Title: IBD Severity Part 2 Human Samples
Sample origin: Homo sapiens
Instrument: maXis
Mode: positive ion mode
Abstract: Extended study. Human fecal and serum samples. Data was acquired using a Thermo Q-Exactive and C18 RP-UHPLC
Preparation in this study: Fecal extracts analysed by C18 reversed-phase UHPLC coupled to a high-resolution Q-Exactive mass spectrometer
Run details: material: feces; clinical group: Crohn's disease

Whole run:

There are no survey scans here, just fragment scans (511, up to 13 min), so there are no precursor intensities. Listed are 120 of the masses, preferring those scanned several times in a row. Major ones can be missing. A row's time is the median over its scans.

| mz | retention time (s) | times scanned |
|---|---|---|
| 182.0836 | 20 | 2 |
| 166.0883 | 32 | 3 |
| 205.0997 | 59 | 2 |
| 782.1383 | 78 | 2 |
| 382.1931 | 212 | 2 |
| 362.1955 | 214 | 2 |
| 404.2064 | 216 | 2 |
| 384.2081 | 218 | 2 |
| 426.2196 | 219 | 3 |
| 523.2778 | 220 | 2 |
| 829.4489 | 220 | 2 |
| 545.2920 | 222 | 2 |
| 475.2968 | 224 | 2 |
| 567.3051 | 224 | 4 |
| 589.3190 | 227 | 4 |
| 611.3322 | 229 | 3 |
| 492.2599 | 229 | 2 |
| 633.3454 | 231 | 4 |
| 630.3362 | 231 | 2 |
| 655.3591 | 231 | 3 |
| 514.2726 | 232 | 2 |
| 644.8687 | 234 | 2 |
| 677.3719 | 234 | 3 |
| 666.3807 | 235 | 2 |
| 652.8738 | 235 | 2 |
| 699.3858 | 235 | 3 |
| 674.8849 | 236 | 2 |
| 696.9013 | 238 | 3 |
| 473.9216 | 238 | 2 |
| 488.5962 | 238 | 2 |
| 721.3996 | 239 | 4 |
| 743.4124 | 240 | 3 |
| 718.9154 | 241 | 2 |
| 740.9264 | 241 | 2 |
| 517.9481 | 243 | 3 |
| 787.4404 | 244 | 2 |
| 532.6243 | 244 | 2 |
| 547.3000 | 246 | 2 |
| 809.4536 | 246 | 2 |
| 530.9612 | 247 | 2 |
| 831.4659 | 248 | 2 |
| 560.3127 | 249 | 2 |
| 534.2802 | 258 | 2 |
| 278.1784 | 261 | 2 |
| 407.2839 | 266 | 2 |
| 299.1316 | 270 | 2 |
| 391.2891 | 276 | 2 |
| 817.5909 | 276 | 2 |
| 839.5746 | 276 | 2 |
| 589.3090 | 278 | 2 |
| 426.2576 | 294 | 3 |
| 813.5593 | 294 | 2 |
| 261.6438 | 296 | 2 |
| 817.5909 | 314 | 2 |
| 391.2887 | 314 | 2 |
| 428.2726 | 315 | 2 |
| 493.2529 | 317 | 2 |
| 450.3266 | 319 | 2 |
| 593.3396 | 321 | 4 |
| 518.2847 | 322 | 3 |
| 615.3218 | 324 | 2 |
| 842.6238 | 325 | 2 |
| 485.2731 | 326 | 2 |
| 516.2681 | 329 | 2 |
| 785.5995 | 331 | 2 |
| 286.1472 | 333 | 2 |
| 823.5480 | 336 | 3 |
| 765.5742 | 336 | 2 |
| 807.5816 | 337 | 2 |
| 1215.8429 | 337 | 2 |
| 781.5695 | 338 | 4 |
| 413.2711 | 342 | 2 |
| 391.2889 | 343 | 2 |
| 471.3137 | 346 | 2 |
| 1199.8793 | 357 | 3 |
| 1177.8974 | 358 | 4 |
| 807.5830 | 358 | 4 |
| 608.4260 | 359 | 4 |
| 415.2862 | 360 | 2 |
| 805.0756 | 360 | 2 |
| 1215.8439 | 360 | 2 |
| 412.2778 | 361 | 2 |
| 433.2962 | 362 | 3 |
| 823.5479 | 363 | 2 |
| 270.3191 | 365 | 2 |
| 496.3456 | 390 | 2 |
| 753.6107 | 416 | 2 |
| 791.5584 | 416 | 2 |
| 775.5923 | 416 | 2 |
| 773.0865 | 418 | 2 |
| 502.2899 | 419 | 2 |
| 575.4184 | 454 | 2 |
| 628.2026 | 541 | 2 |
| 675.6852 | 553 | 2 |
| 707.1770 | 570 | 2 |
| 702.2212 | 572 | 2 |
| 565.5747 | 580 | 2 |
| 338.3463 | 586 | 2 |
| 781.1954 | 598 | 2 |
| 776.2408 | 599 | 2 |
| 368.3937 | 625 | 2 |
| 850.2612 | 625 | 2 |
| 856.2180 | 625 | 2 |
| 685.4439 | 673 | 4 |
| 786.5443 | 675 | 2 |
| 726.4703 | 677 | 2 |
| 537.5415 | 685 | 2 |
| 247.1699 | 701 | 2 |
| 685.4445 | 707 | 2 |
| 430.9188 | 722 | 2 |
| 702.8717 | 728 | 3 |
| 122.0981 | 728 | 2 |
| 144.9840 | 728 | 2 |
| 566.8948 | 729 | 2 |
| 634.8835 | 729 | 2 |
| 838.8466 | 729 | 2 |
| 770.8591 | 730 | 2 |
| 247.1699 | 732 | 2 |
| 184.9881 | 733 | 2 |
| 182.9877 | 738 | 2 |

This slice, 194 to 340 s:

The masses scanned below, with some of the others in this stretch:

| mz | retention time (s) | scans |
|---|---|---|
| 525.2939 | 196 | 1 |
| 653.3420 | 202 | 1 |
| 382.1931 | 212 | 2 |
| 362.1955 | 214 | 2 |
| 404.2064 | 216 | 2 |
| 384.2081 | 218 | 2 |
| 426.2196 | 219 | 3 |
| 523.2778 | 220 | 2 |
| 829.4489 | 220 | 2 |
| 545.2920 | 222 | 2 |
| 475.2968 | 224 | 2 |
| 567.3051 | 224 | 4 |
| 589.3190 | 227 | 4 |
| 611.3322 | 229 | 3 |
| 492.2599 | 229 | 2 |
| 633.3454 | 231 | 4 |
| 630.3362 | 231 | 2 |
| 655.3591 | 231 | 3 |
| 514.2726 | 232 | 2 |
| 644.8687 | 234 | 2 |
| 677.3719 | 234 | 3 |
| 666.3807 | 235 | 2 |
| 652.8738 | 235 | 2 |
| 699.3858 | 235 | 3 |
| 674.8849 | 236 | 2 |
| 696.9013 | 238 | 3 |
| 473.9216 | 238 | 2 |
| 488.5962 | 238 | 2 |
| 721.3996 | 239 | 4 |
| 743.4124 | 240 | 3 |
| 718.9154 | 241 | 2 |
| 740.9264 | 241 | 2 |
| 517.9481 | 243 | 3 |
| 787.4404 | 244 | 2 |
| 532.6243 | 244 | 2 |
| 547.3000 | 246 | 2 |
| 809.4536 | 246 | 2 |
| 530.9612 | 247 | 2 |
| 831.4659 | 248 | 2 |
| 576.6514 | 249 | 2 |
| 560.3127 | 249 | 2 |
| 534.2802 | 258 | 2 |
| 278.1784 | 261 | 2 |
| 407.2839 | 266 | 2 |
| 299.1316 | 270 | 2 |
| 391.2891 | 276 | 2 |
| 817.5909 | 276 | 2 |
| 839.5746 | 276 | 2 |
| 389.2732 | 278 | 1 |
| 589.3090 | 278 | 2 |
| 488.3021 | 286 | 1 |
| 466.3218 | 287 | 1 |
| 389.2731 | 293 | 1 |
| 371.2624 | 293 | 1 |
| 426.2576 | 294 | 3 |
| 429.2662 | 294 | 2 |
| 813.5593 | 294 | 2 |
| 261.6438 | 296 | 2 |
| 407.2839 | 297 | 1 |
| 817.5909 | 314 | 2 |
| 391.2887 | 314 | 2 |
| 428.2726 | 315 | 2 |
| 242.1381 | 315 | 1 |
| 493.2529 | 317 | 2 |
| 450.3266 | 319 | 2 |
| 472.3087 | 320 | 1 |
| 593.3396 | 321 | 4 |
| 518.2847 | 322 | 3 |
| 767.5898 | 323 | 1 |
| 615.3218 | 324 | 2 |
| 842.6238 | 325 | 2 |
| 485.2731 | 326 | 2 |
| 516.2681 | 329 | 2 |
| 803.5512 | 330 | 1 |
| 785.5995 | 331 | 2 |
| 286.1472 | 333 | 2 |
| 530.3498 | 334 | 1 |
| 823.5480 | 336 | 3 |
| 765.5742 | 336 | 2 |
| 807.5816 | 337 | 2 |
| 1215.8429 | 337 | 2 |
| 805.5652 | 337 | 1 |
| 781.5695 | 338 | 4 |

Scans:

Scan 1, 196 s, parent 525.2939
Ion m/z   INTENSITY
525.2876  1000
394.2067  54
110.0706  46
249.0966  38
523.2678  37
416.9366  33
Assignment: Tentative composition C22H46NaO12+. This ion alone may not settle the call.

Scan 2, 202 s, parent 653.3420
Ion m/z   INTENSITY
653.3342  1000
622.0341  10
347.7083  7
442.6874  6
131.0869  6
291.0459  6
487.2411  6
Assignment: Tentative composition C28H54NaO15+. This ion alone may not settle the call.

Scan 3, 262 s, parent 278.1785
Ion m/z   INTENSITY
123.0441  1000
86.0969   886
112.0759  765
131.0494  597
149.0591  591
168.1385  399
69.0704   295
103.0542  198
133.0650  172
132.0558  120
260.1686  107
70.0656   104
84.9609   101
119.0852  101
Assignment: Ion C16H24NO3+, likely [M+H]+ of C16H23NO3; structure open. Estimated probability 0.79.
Peak formulas, by exact mass:
69.0704 = C5H9+
70.0656 = C4H8N+
86.0969 = C5H12N+
103.0542 = C8H7+
112.0759 = C6H10NO+
119.0852 = C9H11+
123.0441 = C7H7O2+
131.0494 = C9H7O+
133.0650 = C9H9O+
149.0591 = C9H9O2+
168.1385 = C10H18NO+

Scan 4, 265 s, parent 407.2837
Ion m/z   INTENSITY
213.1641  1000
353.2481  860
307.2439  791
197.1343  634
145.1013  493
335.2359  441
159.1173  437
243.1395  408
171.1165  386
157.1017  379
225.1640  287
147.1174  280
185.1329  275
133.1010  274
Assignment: [M+H]+ of C24H38O5, probably 3-alpha-7-beta-12-keto, CC(CCC(=O)O)C1CCC2C3C(O)CC4CC(O)CCC4(C)C3CC(=O)C12C. Estimated probability 0.75. Class: Steroids and steroid derivatives. A better scan would help confirm this.
Structure candidates for C24H38O5 [M+H]+, most likely first:
3-alpha-7-beta-12-keto, CC(CCC(=O)O)C1CCC2C3C(O)CC4CC(O)CCC4(C)C3CC(=O)C12C, p=75%
CC(CCC(=O)O)C1CC(=O)C2C3CCC4CC(O)CCC4(C)C3CC(O)C12C, p=3%
something else, p=22%
Peak formulas, by exact mass:
133.1010 = C10H13+
145.1013 = C11H13+
147.1174 = C11H15+
157.1017 = C12H13+
159.1173 = C12H15+
171.1165 = C13H15+
185.1329 = C14H17+
213.1641 = C16H21+
335.2359 = C24H31O+
353.2481 = C24H33O2+

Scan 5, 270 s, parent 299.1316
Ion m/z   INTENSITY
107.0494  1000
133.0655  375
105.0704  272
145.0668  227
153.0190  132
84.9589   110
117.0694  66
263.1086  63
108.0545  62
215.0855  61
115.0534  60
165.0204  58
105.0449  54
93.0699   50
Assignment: Ion C18H19O4+, likely [M+H]+ of C18H18O4; structure open. Estimated probability 0.71.
Peak formulas, by exact mass:
93.0699 = C7H9+
105.0704 = C8H9+
107.0494 = C7H7O+
115.0534 = C9H7+
117.0694 = C9H9+
133.0655 = C9H9O+
153.0190 = C7H5O4+
215.0855 = C17H11+

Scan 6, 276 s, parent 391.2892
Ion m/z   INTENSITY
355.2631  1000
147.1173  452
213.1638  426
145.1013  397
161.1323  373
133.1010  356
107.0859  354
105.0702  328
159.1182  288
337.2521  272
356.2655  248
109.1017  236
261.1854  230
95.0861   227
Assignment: Tentative composition C24H39O4+. A better scan would help confirm this. Estimated probability 0.87.
Structure candidates, most likely first:
CC(CCC(=O)O)C1CCC2C3CC(=O)C4CC(O)CCC4(C)C3CCC12C as [M+H]+, p=13%
3beta,7beta-Dihydroxychol-5-en-24-oic Acid, CC(CCC(=O)O)C1CCC2C3C(O)C=C4CC(O)CCC4(C)C3CCC12C as [M+H]+, p=5%
Muricholic acid, CC(CCC(=O)O)C1CCC2C3C(O)C(O)C4CC(O)CCC4(C)C3CCC12C as [M+H-H2O]+, p=3%
12alpha-hydroxy-3-oxo-5beta-cholan-24-oate, CC(CCC(=O)O)C1CCC2C3CCC4CC(=O)CCC4(C)C3CC(O)C12C as [M+H]+, p=3%
something else, p=76%
Peak formulas, by exact mass:
95.0861 = C7H11+
105.0702 = C8H9+
107.0859 = C8H11+
109.1017 = C8H13+
133.1010 = C10H13+
145.1013 = C11H13+
147.1173 = C11H15+
161.1323 = C12H17+
213.1638 = C16H21+
261.1854 = C17H25O2+
337.2521 = C24H33O+
355.2631 = C24H35O2+

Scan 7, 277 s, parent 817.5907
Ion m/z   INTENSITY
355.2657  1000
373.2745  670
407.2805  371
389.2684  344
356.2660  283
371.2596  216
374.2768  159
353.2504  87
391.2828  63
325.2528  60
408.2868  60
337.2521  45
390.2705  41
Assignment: Composition C48H81O10+; not identified further. Estimated probability 1.00.
Peak formulas, by exact mass:
325.2528 = C23H33O+
337.2521 = C24H33O+
353.2504 = C17H37O7+
371.2596 = C24H35O3+
373.2745 = C24H37O3+
389.2684 = C24H37O4+
391.2828 = C24H39O4+
407.2805 = C24H39O5+

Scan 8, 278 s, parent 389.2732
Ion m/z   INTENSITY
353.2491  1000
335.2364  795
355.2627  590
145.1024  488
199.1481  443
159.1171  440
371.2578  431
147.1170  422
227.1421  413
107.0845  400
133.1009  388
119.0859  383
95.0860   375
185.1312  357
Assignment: Composition C24H37O4+; not identified further. A better scan would help confirm this. Estimated probability 0.98.
Peak formulas, by exact mass:
95.0860 = C7H11+
107.0845 = C8H11+
119.0859 = C9H11+
133.1009 = C10H13+
147.1170 = C11H15+
159.1171 = C12H15+
185.1312 = C14H17+
199.1481 = C15H19+
227.1421 = C16H19O+
335.2364 = C24H31O+
353.2491 = C24H33O2+
371.2578 = C24H35O3+

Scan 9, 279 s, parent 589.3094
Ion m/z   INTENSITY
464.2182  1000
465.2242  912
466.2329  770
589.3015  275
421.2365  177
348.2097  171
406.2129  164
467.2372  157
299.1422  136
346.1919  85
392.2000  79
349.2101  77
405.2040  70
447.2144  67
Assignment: Ion C33H41N4O6+, likely [M+H]+ of C33H40N4O6; structure open. Estimated probability 0.74. Class: Tetrapyrroles and derivatives. A better scan would help confirm this.
Structure candidates for C33H40N4O6 [M+H]+, most likely first:
CCC1=C(C)C(C=c2[nH]c(=Cc3[nH]c(CC4NC(=O)C(C)=C4CC)c(C)c3CCC(=O)O)c(CCC(=O)O)c2C)=NC1=O, p=38%
something else, p=62%
Peak formulas, by exact mass:
299.1422 = C22H19O+
348.2097 = C15H30N3O6+
447.2144 = C28H31O5+
465.2242 = C28H33O6+
589.3015 = precursor

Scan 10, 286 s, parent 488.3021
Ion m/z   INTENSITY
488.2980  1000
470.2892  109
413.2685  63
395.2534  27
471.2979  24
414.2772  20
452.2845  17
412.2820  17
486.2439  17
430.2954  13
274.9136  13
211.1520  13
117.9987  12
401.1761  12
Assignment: Tentatively glycocholic acid, CC(CCC(=O)NCC(=O)O)C1CCC2C3C(O)CC4CC(O)CCC4(C)C3CC(O)C12C or a related isomer (C26H43NO6, [M+Na]+). Estimated probability 0.66.
Peak formulas, by exact mass:
470.2892 = C26H41NNaO5+
488.2980 = precursor

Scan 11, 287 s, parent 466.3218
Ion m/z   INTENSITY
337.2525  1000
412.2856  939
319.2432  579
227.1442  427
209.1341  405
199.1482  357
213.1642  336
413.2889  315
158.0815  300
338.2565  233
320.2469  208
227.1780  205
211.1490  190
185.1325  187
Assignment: Appears at about the same time as scan 10, and together they fit one molecule, C26H43NO6, as [M+Na]+ there and [M+H]+ here. [M+H]+ of C26H43NO6, probably glycocholic acid, CC(CCC(=O)NCC(=O)O)C1CCC2C3C(O)CC4CC(O)CCC4(C)C3CC(O)C12C. Estimated probability 0.85.
Structure candidates for C26H43NO6 [M+H]+, most likely first:
glycocholic acid, CC(CCC(=O)NCC(=O)O)C1CCC2C3C(O)CC4CC(O)CCC4(C)C3CC(O)C12C, p=85%
something else, p=15%
Peak formulas, by exact mass:
158.0815 = C7H12NO3+
185.1325 = C14H17+
199.1482 = C15H19+
211.1490 = C16H19+
213.1642 = C16H21+
227.1442 = C16H19O+
227.1780 = C17H23+
337.2525 = C24H33O+
412.2856 = C26H38NO3+

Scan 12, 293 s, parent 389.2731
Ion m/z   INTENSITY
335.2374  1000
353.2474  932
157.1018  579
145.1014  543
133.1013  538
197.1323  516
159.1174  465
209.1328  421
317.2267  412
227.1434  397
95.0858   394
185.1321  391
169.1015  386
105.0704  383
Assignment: [M+H-H2O]+ of C24H38O5, probably 7-Ketodeoxycholic acid, CC(CCC(=O)O)C1CCC2C3C(=O)CC4CC(O)CCC4(C)C3CC(O)C12C. Estimated probability 0.74.
Structure candidates, most likely first:
7-Ketodeoxycholic acid, CC(CCC(=O)O)C1CCC2C3C(=O)CC4CC(O)CCC4(C)C3CC(O)C12C as [M+H-H2O]+, p=74%
9(11),(5beta)-Cholenic acid-3alpha-ol-12-one, CC(CCC(=O)O)C1CCC2C3CCC4CC(O)CCC4(C)C3=CC(=O)C12C as [M+H]+, p=4%
something else, p=22%
Peak formulas, by exact mass:
95.0858 = C7H11+
105.0704 = C8H9+
133.1013 = C10H13+
145.1014 = C11H13+
157.1018 = C12H13+
159.1174 = C12H15+
169.1015 = C13H13+
185.1321 = C14H17+
197.1323 = C15H17+
209.1328 = C16H17+
227.1434 = C16H19O+
317.2267 = C24H29+
335.2374 = C24H31O+
353.2474 = C24H33O2+

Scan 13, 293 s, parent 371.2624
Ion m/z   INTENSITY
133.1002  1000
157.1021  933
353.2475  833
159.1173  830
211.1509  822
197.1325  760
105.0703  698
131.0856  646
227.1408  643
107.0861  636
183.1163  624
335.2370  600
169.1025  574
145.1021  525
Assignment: Elutes with scan 12, and the two masses fit one molecule, C24H38O5, as [M+H-H2O]+ there and [M+H-2H2O]+ here. The ion is then C24H35O3+.
Peak formulas, by exact mass:
105.0703 = C8H9+
107.0861 = C8H11+
131.0856 = C10H11+
133.1002 = C10H13+
145.1021 = C11H13+
157.1021 = C12H13+
159.1173 = C12H15+
183.1163 = C14H15+
197.1325 = C15H17+
227.1408 = C16H19O+
335.2370 = C24H31O+
353.2475 = C24H33O2+

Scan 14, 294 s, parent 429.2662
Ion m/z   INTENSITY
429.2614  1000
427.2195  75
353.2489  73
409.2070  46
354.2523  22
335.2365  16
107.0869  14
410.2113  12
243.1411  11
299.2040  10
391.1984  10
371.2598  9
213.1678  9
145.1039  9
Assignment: Composition C24H38NaO5+; not identified further. A better scan would help confirm this.

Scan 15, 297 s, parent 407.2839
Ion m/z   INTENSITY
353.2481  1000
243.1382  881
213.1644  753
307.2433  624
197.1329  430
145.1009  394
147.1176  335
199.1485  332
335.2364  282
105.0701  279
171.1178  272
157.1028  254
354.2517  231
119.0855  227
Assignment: Tentatively 3-alpha-7-beta-12-keto, CC(CCC(=O)O)C1CCC2C3C(O)CC4CC(O)CCC4(C)C3CC(=O)C12C (C24H38O5, [M+H]+). Estimated probability 0.69. Class: Steroids and steroid derivatives. A better scan would help confirm this.
Structure candidates for C24H38O5 [M+H]+, most likely first:
3-alpha-7-beta-12-keto, CC(CCC(=O)O)C1CCC2C3C(O)CC4CC(O)CCC4(C)C3CC(=O)C12C, p=69%
something else, p=31%
Peak formulas, by exact mass:
105.0701 = C8H9+
119.0855 = C9H11+
145.1009 = C11H13+
147.1176 = C11H15+
171.1178 = C13H15+
197.1329 = C15H17+
199.1485 = C15H19+
213.1644 = C16H21+
335.2364 = C24H31O+
353.2481 = C24H33O2+

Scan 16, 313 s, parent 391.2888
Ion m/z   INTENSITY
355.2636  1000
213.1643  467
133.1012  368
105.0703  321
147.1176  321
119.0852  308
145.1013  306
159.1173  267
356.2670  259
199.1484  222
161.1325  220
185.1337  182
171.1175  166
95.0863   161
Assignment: Tentative composition C24H39O4+. A better scan would help confirm this. Estimated probability 0.87.
Structure candidates, most likely first:
CC(CCC(=O)O)C1CCC2C3CC(=O)C4CC(O)CCC4(C)C3CCC12C as [M+H]+, p=13%
3beta,7beta-Dihydroxychol-5-en-24-oic Acid, CC(CCC(=O)O)C1CCC2C3C(O)C=C4CC(O)CCC4(C)C3CCC12C as [M+H]+, p=5%
Muricholic acid, CC(CCC(=O)O)C1CCC2C3C(O)C(O)C4CC(O)CCC4(C)C3CCC12C as [M+H-H2O]+, p=3%
12alpha-hydroxy-3-oxo-5beta-cholan-24-oate, CC(CCC(=O)O)C1CCC2C3CCC4CC(=O)CCC4(C)C3CC(O)C12C as [M+H]+, p=3%
something else, p=76%
Peak formulas, by exact mass:
95.0863 = C7H11+
105.0703 = C8H9+
119.0852 = C9H11+
133.1012 = C10H13+
145.1013 = C11H13+
147.1176 = C11H15+
159.1173 = C12H15+
161.1325 = C12H17+
171.1175 = C13H15+
185.1337 = C14H17+
199.1484 = C15H19+
213.1643 = C16H21+
355.2636 = C24H35O2+

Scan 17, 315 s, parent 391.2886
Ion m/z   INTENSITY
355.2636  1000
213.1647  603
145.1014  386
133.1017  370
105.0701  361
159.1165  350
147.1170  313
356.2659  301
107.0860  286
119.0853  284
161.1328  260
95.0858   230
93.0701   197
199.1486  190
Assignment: Tentative composition C24H39O4+. A better scan would help confirm this. Estimated probability 0.86.
Structure candidates, most likely first:
CC(CCC(=O)O)C1CCC2C3CC(=O)C4CC(O)CCC4(C)C3CCC12C as [M+H]+, p=13%
3beta,7beta-Dihydroxychol-5-en-24-oic Acid, CC(CCC(=O)O)C1CCC2C3C(O)C=C4CC(O)CCC4(C)C3CCC12C as [M+H]+, p=5%
Muricholic acid, CC(CCC(=O)O)C1CCC2C3C(O)C(O)C4CC(O)CCC4(C)C3CCC12C as [M+H-H2O]+, p=3%
12alpha-hydroxy-3-oxo-5beta-cholan-24-oate, CC(CCC(=O)O)C1CCC2C3CCC4CC(=O)CCC4(C)C3CC(O)C12C as [M+H]+, p=3%
something else, p=76%
Peak formulas, by exact mass:
93.0701 = C7H9+
95.0858 = C7H11+
105.0701 = C8H9+
107.0860 = C8H11+
119.0853 = C9H11+
133.1017 = C10H13+
145.1014 = C11H13+
147.1170 = C11H15+
159.1165 = C12H15+
161.1328 = C12H17+
199.1486 = C15H19+
213.1647 = C16H21+
355.2636 = C24H35O2+

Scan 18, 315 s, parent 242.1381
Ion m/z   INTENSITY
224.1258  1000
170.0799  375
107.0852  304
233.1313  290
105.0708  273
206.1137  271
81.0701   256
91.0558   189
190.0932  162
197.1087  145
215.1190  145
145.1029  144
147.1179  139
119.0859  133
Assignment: Tentative composition C12H20NO4+. Estimated probability 0.56.
Peak formulas, by exact mass:
81.0701 = C6H9+
105.0708 = C8H9+
107.0852 = C8H11+
119.0859 = C9H11+
147.1179 = C11H15+
170.0799 = C8H12NO3+
224.1258 = C12H18NO3+

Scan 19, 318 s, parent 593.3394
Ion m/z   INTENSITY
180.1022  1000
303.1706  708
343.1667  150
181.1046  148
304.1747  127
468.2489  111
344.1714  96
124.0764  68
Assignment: Tentatively Urobilinogen, CCC1=C(C)C(Cc2[nH]c(Cc3[nH]c(CC4NC(=O)C(C)=C4CC)c(C)c3CCC(=O)O)c(CCC(=O)O)c2C)NC1=O (C33H44N4O6, [M+H]+). A better scan would help confirm this. Estimated probability 0.59.
Structure candidates for C33H44N4O6 [M+H]+, most likely first:
Urobilinogen, CCC1=C(C)C(Cc2[nH]c(Cc3[nH]c(CC4NC(=O)C(C)=C4CC)c(C)c3CCC(=O)O)c(CCC(=O)O)c2C)NC1=O, p=59%
CCC1=C(C)C(Cc2[nH]c(Cc3[nH]c(CC4NC(=O)C(CC)=C4C)c(C)c3CCC(=O)O)c(CCC(=O)O)c2C)NC1=O, p=5%
something else, p=36%
Peak formulas, by exact mass:
124.0764 = C7H10NO+
180.1022 = C10H14NO2+

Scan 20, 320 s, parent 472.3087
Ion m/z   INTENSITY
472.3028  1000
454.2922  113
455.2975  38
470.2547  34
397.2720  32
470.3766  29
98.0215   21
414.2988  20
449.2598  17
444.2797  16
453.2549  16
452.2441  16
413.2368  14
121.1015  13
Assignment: [M+Na]+ of C26H43NO5, probably Glycoursodeoxycholic acid, CC(CCC(=O)NCC(=O)O)C1CCC2C3C(O)CC4CC(O)CCC4(C)C3CCC12C. This ion alone may not settle the call. Estimated probability 0.77.
Peak formulas, by exact mass:
121.1015 = C9H13+
454.2922 = C26H41NNaO4+
472.3028 = precursor

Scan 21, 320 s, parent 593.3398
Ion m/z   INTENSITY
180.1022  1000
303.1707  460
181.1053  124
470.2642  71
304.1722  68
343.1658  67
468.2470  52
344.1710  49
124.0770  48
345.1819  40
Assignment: Tentatively Urobilinogen, CCC1=C(C)C(Cc2[nH]c(Cc3[nH]c(CC4NC(=O)C(C)=C4CC)c(C)c3CCC(=O)O)c(CCC(=O)O)c2C)NC1=O (C33H44N4O6, [M+H]+). Estimated probability 0.65.
Structure candidates for C33H44N4O6 [M+H]+, most likely first:
Urobilinogen, CCC1=C(C)C(Cc2[nH]c(Cc3[nH]c(CC4NC(=O)C(C)=C4CC)c(C)c3CCC(=O)O)c(CCC(=O)O)c2C)NC1=O, p=65%
CCC1=C(C)C(Cc2[nH]c(Cc3[nH]c(CC4NC(=O)C(CC)=C4C)c(C)c3CCC(=O)O)c(CCC(=O)O)c2C)NC1=O, p=6%
something else, p=29%
Peak formulas, by exact mass:
180.1022 = C10H14NO2+

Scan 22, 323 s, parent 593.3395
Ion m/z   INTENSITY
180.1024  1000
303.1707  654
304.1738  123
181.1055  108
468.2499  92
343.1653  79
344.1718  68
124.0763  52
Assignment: Tentatively Urobilinogen, CCC1=C(C)C(Cc2[nH]c(Cc3[nH]c(CC4NC(=O)C(C)=C4CC)c(C)c3CCC(=O)O)c(CCC(=O)O)c2C)NC1=O (C33H44N4O6, [M+H]+). A better scan would help confirm this. Estimated probability 0.57.
Structure candidates for C33H44N4O6 [M+H]+, most likely first:
Urobilinogen, CCC1=C(C)C(Cc2[nH]c(Cc3[nH]c(CC4NC(=O)C(C)=C4CC)c(C)c3CCC(=O)O)c(CCC(=O)O)c2C)NC1=O, p=57%
CCC1=C(C)C(Cc2[nH]c(Cc3[nH]c(CC4NC(=O)C(CC)=C4C)c(C)c3CCC(=O)O)c(CCC(=O)O)c2C)NC1=O, p=5%
something else, p=38%
Peak formulas, by exact mass:
124.0763 = C7H10NO+
180.1024 = C10H14NO2+
344.1718 = C22H22N3O+

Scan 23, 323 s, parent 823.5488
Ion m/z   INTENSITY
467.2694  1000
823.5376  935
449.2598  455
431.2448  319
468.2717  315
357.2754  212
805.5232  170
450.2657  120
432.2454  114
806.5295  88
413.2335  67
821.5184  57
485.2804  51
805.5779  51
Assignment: Tentative composition C48H80KO8+. This ion alone may not settle the call. Estimated probability 0.62.
Peak formulas, by exact mass:
357.2754 = C24H37O2+
413.2335 = C25H33O5+
431.2448 = C25H35O6+
467.2694 = C24H44KO6+
485.2804 = C24H46KO7+
823.5376 = precursor

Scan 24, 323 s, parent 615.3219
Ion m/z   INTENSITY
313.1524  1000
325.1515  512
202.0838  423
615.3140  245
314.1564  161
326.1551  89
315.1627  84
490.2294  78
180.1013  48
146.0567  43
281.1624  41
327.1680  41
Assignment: Appears at about the same time as scan 19, and the two masses fit one molecule, C33H44N4O6, as [M+H]+ there and [M+Na]+ here. Tentatively Urobilinogen, CCC1=C(C)C(Cc2[nH]c(Cc3[nH]c(CC4NC(=O)C(C)=C4CC)c(C)c3CCC(=O)O)c(CCC(=O)O)c2C)NC1=O (C33H44N4O6, [M+Na]+). Estimated probability 0.62. Class: Tetrapyrroles and derivatives. A better scan would help confirm this.
Structure candidates for C33H44N4O6 [M+Na]+, most likely first:
Urobilinogen, CCC1=C(C)C(Cc2[nH]c(Cc3[nH]c(CC4NC(=O)C(C)=C4CC)c(C)c3CCC(=O)O)c(CCC(=O)O)c2C)NC1=O, p=62%
CCC1=C(C)C(Cc2[nH]c(Cc3[nH]c(CC4NC(=O)C(CC)=C4C)c(C)c3CCC(=O)O)c(CCC(=O)O)c2C)NC1=O, p=6%
something else, p=32%
Peak formulas, by exact mass:
180.1013 = C10H14NO2+
615.3140 = precursor

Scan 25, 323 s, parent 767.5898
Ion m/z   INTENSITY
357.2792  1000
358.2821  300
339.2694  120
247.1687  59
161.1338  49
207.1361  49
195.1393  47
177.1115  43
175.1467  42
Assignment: Ion C48H79O7+, likely [M+H]+ of C48H78O7; structure open. Estimated probability 0.89.
Structure candidates for C48H78O7 [M+H]+, most likely first:
CC(CCC(=O)OC1CCC2(C)C(C1)CC(O)C1C2CCC2(C)C(C(C)CCC(=O)O)CCC12)C1CCC2C3C(O)CC4CC(O)CCC4(C)C3CCC12C, p=12%
CC(CCC(=O)OC1CCC2(C)C(CCC3C2CC(O)C2(C)C(C(C)CCC(=O)O)CCC32)C1)C1CCC2C3CCC4CC(O)CCC4(C)C3CC(O)C12C, p=8%
CC(CCC(=O)O)C1CCC2C3C(O)CC4CC(OC(=O)CCC(C)C5CCC6C7CCC8CC(O)CCC8(C)C7CC(O)C56C)CCC4(C)C3CCC12C, p=3%
CC(CCC(=O)OC1CCC2(C)C(C1)CC(O)C1C2CCC2(C)C(C(C)CCC(=O)O)CCC12)C1CCC2C3CC(O)C4CC(O)CCC4(C)C3CCC12C, p=3%
CC(CCC(=O)OC1CC2CC(O)CCC2(C)C2CCC3(C)C(C(C)CCC(=O)O)CCC3C12)C1CCC2C3C(O)CC4CC(O)CCC4(C)C3CCC12C, p=3%
something else, p=71%
Peak formulas, by exact mass:
175.1467 = C13H19+
207.1361 = C13H19O2+
247.1687 = C16H23O2+
339.2694 = C24H35O+
357.2792 = C24H37O2+

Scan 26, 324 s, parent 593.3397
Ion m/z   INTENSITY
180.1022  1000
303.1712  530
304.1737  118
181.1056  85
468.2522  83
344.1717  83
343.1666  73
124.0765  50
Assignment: Tentatively Urobilinogen, CCC1=C(C)C(Cc2[nH]c(Cc3[nH]c(CC4NC(=O)C(C)=C4CC)c(C)c3CCC(=O)O)c(CCC(=O)O)c2C)NC1=O (C33H44N4O6, [M+H]+). A better scan would help confirm this. Estimated probability 0.55.
Structure candidates for C33H44N4O6 [M+H]+, most likely first:
Urobilinogen, CCC1=C(C)C(Cc2[nH]c(Cc3[nH]c(CC4NC(=O)C(C)=C4CC)c(C)c3CCC(=O)O)c(CCC(=O)O)c2C)NC1=O, p=55%
CCC1=C(C)C(Cc2[nH]c(Cc3[nH]c(CC4NC(=O)C(CC)=C4C)c(C)c3CCC(=O)O)c(CCC(=O)O)c2C)NC1=O, p=5%
something else, p=40%
Peak formulas, by exact mass:
124.0765 = C7H10NO+
180.1022 = C10H14NO2+
344.1717 = C22H22N3O+

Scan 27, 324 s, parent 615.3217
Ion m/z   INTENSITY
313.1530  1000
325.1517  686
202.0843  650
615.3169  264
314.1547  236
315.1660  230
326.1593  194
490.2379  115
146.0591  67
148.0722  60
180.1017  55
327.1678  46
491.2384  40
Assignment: Elutes with scan 19, and together they fit one molecule, C33H44N4O6, as [M+H]+ there and [M+Na]+ here. Tentatively Urobilinogen, CCC1=C(C)C(Cc2[nH]c(Cc3[nH]c(CC4NC(=O)C(C)=C4CC)c(C)c3CCC(=O)O)c(CCC(=O)O)c2C)NC1=O (C33H44N4O6, [M+Na]+). A better scan would help confirm this. Estimated probability 0.62.
Structure candidates for C33H44N4O6 [M+Na]+, most likely first:
Urobilinogen, CCC1=C(C)C(Cc2[nH]c(Cc3[nH]c(CC4NC(=O)C(C)=C4CC)c(C)c3CCC(=O)O)c(CCC(=O)O)c2C)NC1=O, p=62%
CCC1=C(C)C(Cc2[nH]c(Cc3[nH]c(CC4NC(=O)C(CC)=C4C)c(C)c3CCC(=O)O)c(CCC(=O)O)c2C)NC1=O, p=6%
something else, p=32%
Peak formulas, by exact mass:
146.0591 = C9H8NO+
180.1017 = C10H14NO2+
615.3169 = precursor

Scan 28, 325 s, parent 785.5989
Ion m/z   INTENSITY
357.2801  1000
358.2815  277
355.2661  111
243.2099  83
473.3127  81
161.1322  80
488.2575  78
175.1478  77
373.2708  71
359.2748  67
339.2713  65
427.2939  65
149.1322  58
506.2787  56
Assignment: Tentative composition C48H81O8+. Estimated probability 0.84.
Peak formulas, by exact mass:
149.1322 = C11H17+
161.1322 = C12H17+
175.1478 = C13H19+
243.2099 = C18H27+
357.2801 = C24H37O2+
373.2708 = C24H37O3+
427.2939 = C31H39O+
473.3127 = C25H45O8+

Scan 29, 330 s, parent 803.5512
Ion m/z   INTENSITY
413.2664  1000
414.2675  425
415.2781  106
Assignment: Tentative composition C48H76NaO8+. This ion alone may not settle the call. Estimated probability 0.61.

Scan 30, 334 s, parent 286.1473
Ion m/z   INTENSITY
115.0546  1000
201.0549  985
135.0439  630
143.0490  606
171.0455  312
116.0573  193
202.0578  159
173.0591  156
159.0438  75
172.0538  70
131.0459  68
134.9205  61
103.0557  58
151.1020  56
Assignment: Composition C17H20NO3+; not identified further. Estimated probability 0.98. Class: Benzodioxoles. A better scan would help confirm this.
Peak formulas, by exact mass:
115.0546 = C9H7+
135.0439 = C8H7O2+
143.0490 = C10H7O+
159.0438 = C10H7O2+
173.0591 = C11H9O2+
201.0549 = C12H9O3+

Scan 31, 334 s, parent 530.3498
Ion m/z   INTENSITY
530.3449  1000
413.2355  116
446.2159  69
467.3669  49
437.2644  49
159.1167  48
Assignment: Tentative composition C29H49NNaO6+. This ion alone may not settle the call.

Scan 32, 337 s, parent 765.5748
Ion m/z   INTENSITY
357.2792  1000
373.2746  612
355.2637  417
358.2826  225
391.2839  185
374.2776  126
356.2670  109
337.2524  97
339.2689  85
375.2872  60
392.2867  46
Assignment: Tentative composition C48H77O7+. Estimated probability 0.76.
Peak formulas, by exact mass:
337.2524 = C24H33O+
339.2689 = C24H35O+
355.2637 = C24H35O2+
357.2792 = C24H37O2+
373.2746 = C24H37O3+
375.2872 = C24H39O3+
391.2839 = C24H39O4+

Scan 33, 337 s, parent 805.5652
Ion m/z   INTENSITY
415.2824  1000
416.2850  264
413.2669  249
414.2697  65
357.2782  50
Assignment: Tentative composition C48H78NaO8+. Estimated probability 0.64.
Structure candidates for C48H78O8 [M+Na]+, most likely first:
CC(CCC(=O)OC1CCC2(C)C(C1)CC(O)C1C2CC(O)C2(C)C(C(C)CCC(=O)O)CCC12)C1CCC2C3CCC4CC(O)CCC4(C)C3CC(O)C12C, p=13%
CC(CCC(=O)OC1CCC2(C)C(C1)CC(O)C1C2CC(O)C2(C)C(C(C)CCC(=O)O)CCC12)C1CCC2C3C(O)CC4CC(O)CCC4(C)C3CCC12C, p=11%
something else, p=76%

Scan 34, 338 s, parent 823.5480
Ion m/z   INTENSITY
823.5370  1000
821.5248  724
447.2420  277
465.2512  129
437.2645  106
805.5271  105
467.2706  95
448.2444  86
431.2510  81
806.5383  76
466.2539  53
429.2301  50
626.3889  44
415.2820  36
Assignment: Tentative composition C48H80KO8+. This ion alone may not settle the call. Estimated probability 0.63.
Peak formulas, by exact mass:
447.2420 = C31H36K+
465.2512 = C25H37O8+
467.2706 = C24H44KO6+
805.5271 = C48H78KO7+
823.5370 = precursor

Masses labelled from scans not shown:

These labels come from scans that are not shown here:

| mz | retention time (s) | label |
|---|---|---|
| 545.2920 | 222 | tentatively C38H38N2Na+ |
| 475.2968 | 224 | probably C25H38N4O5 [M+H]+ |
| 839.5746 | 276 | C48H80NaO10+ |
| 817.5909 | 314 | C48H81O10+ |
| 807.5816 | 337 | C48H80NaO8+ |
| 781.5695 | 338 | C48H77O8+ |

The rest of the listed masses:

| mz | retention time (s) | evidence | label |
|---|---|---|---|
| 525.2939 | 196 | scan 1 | tentatively C22H46NaO12+ |
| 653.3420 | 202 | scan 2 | tentatively C28H54NaO15+ |
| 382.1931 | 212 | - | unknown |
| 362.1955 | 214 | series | likely a PEG-type polymer or detergent, in a series 44.026 Da apart in neutral mass |
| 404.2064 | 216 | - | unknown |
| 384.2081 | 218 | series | likely a PEG-type polymer or detergent, in a series 44.026 Da apart in neutral mass |
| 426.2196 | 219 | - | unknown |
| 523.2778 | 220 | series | likely a PEG-type polymer or detergent, in a series 44.026 Da apart in neutral mass |
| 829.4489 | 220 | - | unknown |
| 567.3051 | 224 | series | likely a PEG-type polymer or detergent, in a series 44.026 Da apart in neutral mass |
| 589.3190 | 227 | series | likely a PEG-type polymer or detergent, in a series 44.026 Da apart in neutral mass |
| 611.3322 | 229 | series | likely a PEG-type polymer or detergent, in a series 44.026 Da apart in neutral mass |
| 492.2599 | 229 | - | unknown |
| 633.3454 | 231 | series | likely a PEG-type polymer or detergent, in a series 44.026 Da apart in neutral mass |
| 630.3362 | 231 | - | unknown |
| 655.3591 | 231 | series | likely a PEG-type polymer or detergent, in a series 44.026 Da apart in neutral mass |
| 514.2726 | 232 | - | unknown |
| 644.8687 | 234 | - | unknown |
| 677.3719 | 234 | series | likely a PEG-type polymer or detergent, in a series 44.026 Da apart in neutral mass |
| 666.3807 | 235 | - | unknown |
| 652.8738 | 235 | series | likely a PEG-type polymer or detergent, in a series 44.026 Da apart in neutral mass |
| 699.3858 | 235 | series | likely a PEG-type polymer or detergent, in a series 44.026 Da apart in neutral mass |
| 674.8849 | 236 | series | likely a PEG-type polymer or detergent, in a series 44.026 Da apart in neutral mass |
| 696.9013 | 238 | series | likely a PEG-type polymer or detergent, in a series 44.026 Da apart in neutral mass |
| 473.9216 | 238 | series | likely a PEG-type polymer or detergent, in a series 44.026 Da apart in neutral mass |
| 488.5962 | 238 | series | likely a PEG-type polymer or detergent, in a series 44.026 Da apart in neutral mass |
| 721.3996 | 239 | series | likely a PEG-type polymer or detergent, in a series 44.026 Da apart in neutral mass |
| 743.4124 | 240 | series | likely a PEG-type polymer or detergent, in a series 44.026 Da apart in neutral mass |
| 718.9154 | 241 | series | likely a PEG-type polymer or detergent, in a series 44.026 Da apart in neutral mass |
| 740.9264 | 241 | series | likely a PEG-type polymer or detergent, in a series 44.026 Da apart in neutral mass |
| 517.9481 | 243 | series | likely a PEG-type polymer or detergent, in a series 44.026 Da apart in neutral mass |
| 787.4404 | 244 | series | likely a PEG-type polymer or detergent, in a series 44.026 Da apart in neutral mass |
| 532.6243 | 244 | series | likely a PEG-type polymer or detergent, in a series 44.026 Da apart in neutral mass |
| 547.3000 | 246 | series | likely a PEG-type polymer or detergent, in a series 44.026 Da apart in neutral mass |
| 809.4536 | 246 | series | likely a PEG-type polymer or detergent, in a series 44.026 Da apart in neutral mass |
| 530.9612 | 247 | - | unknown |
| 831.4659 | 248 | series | likely a PEG-type polymer or detergent, in a series 44.026 Da apart in neutral mass |
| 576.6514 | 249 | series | likely a PEG-type polymer or detergent, in a series 44.026 Da apart in neutral mass |
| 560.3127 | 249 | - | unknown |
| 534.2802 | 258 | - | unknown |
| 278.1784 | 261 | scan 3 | probably C16H23NO3 [M+H]+ |
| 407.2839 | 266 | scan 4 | likely 3-alpha-7-beta-12-keto, C24H38O5 [M+H]+ |
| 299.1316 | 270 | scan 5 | probably C18H18O4 [M+H]+ |
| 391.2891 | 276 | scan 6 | tentatively C24H39O4+ |
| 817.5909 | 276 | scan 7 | C48H81O10+ |
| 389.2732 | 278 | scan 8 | probably C24H37O4+ |
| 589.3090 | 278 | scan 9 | probably C33H40N4O6 [M+H]+ |
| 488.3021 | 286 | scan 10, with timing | probably [M+Na]+ of the molecule that gives 466.3218 (likely glycocholic acid) |
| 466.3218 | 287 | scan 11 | likely glycocholic acid, C26H43NO6 [M+H]+ |
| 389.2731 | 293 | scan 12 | likely 7-Ketodeoxycholic acid, C24H38O5 [M+H-H2O]+ |
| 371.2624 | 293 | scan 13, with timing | probably [M+H-2H2O]+ of the molecule that gives 389.2731 (likely 7-Ketodeoxycholic acid) |
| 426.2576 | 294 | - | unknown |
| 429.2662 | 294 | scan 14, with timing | probably [M+Na]+ of the molecule that gives 407.2839 (tentatively 3-alpha-7-beta-12-keto) |
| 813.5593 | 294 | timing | probably [2M+H]+ of the molecule that gives 389.2731 (likely 7-Ketodeoxycholic acid) |
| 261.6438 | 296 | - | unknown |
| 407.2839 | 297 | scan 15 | tentatively 3-alpha-7-beta-12-keto, C24H38O5 [M+H]+ |
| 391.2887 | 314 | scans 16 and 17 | tentatively C24H39O4+ |
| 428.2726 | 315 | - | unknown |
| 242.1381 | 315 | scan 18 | tentatively C12H20NO4+ |
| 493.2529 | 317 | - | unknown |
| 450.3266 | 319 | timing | probably [M+H]+ of the molecule that gives 472.3087 (likely Glycoursodeoxycholic acid) |
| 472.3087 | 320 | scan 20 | likely Glycoursodeoxycholic acid, C26H43NO5 [M+Na]+ |
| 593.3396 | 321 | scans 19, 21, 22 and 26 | tentatively Urobilinogen, C33H44N4O6 [M+H]+ |
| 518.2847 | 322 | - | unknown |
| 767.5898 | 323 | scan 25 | probably C48H78O7 [M+H]+ |
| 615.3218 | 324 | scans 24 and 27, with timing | probably [M+Na]+ of the molecule that gives 593.3396 (tentatively Urobilinogen) |
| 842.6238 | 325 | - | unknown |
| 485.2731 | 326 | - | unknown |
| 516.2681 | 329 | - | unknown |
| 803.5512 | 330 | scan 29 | tentatively C48H76NaO8+ |
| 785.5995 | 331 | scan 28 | tentatively C48H81O8+ |
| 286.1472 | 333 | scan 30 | probably C17H20NO3+ |
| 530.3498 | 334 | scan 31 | tentatively C29H49NNaO6+ |
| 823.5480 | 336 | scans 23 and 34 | tentatively C48H80KO8+ |
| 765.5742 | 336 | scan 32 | tentatively C48H77O7+ |
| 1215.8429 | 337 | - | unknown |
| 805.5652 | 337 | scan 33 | tentatively C48H78NaO8+ |

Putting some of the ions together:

- At 287 s, 2 masses probably come from one molecule, likely glycocholic acid (C26H43NO6): 466.3218 [M+H]+ and 488.3021 [M+Na]+.
- At 293 s, 3 masses probably come from one molecule, likely 7-Ketodeoxycholic acid (C24H38O5): 389.2731 [M+H-H2O]+, 371.2624 [M+H-2H2O]+ and 813.5593 [2M+H]+.
- At 297 s, 2 masses probably come from one molecule, tentatively 3-alpha-7-beta-12-keto (C24H38O5): 407.2839 [M+H]+ and 429.2662 [M+Na]+.
- At 320 s, 2 masses probably come from one molecule, likely Glycoursodeoxycholic acid (C26H43NO5): 472.3087 [M+Na]+ and 450.3266 [M+H]+.
- At 321 s, 2 masses probably come from one molecule, tentatively Urobilinogen (C33H44N4O6): 593.3396 [M+H]+ and 615.3218 [M+Na]+.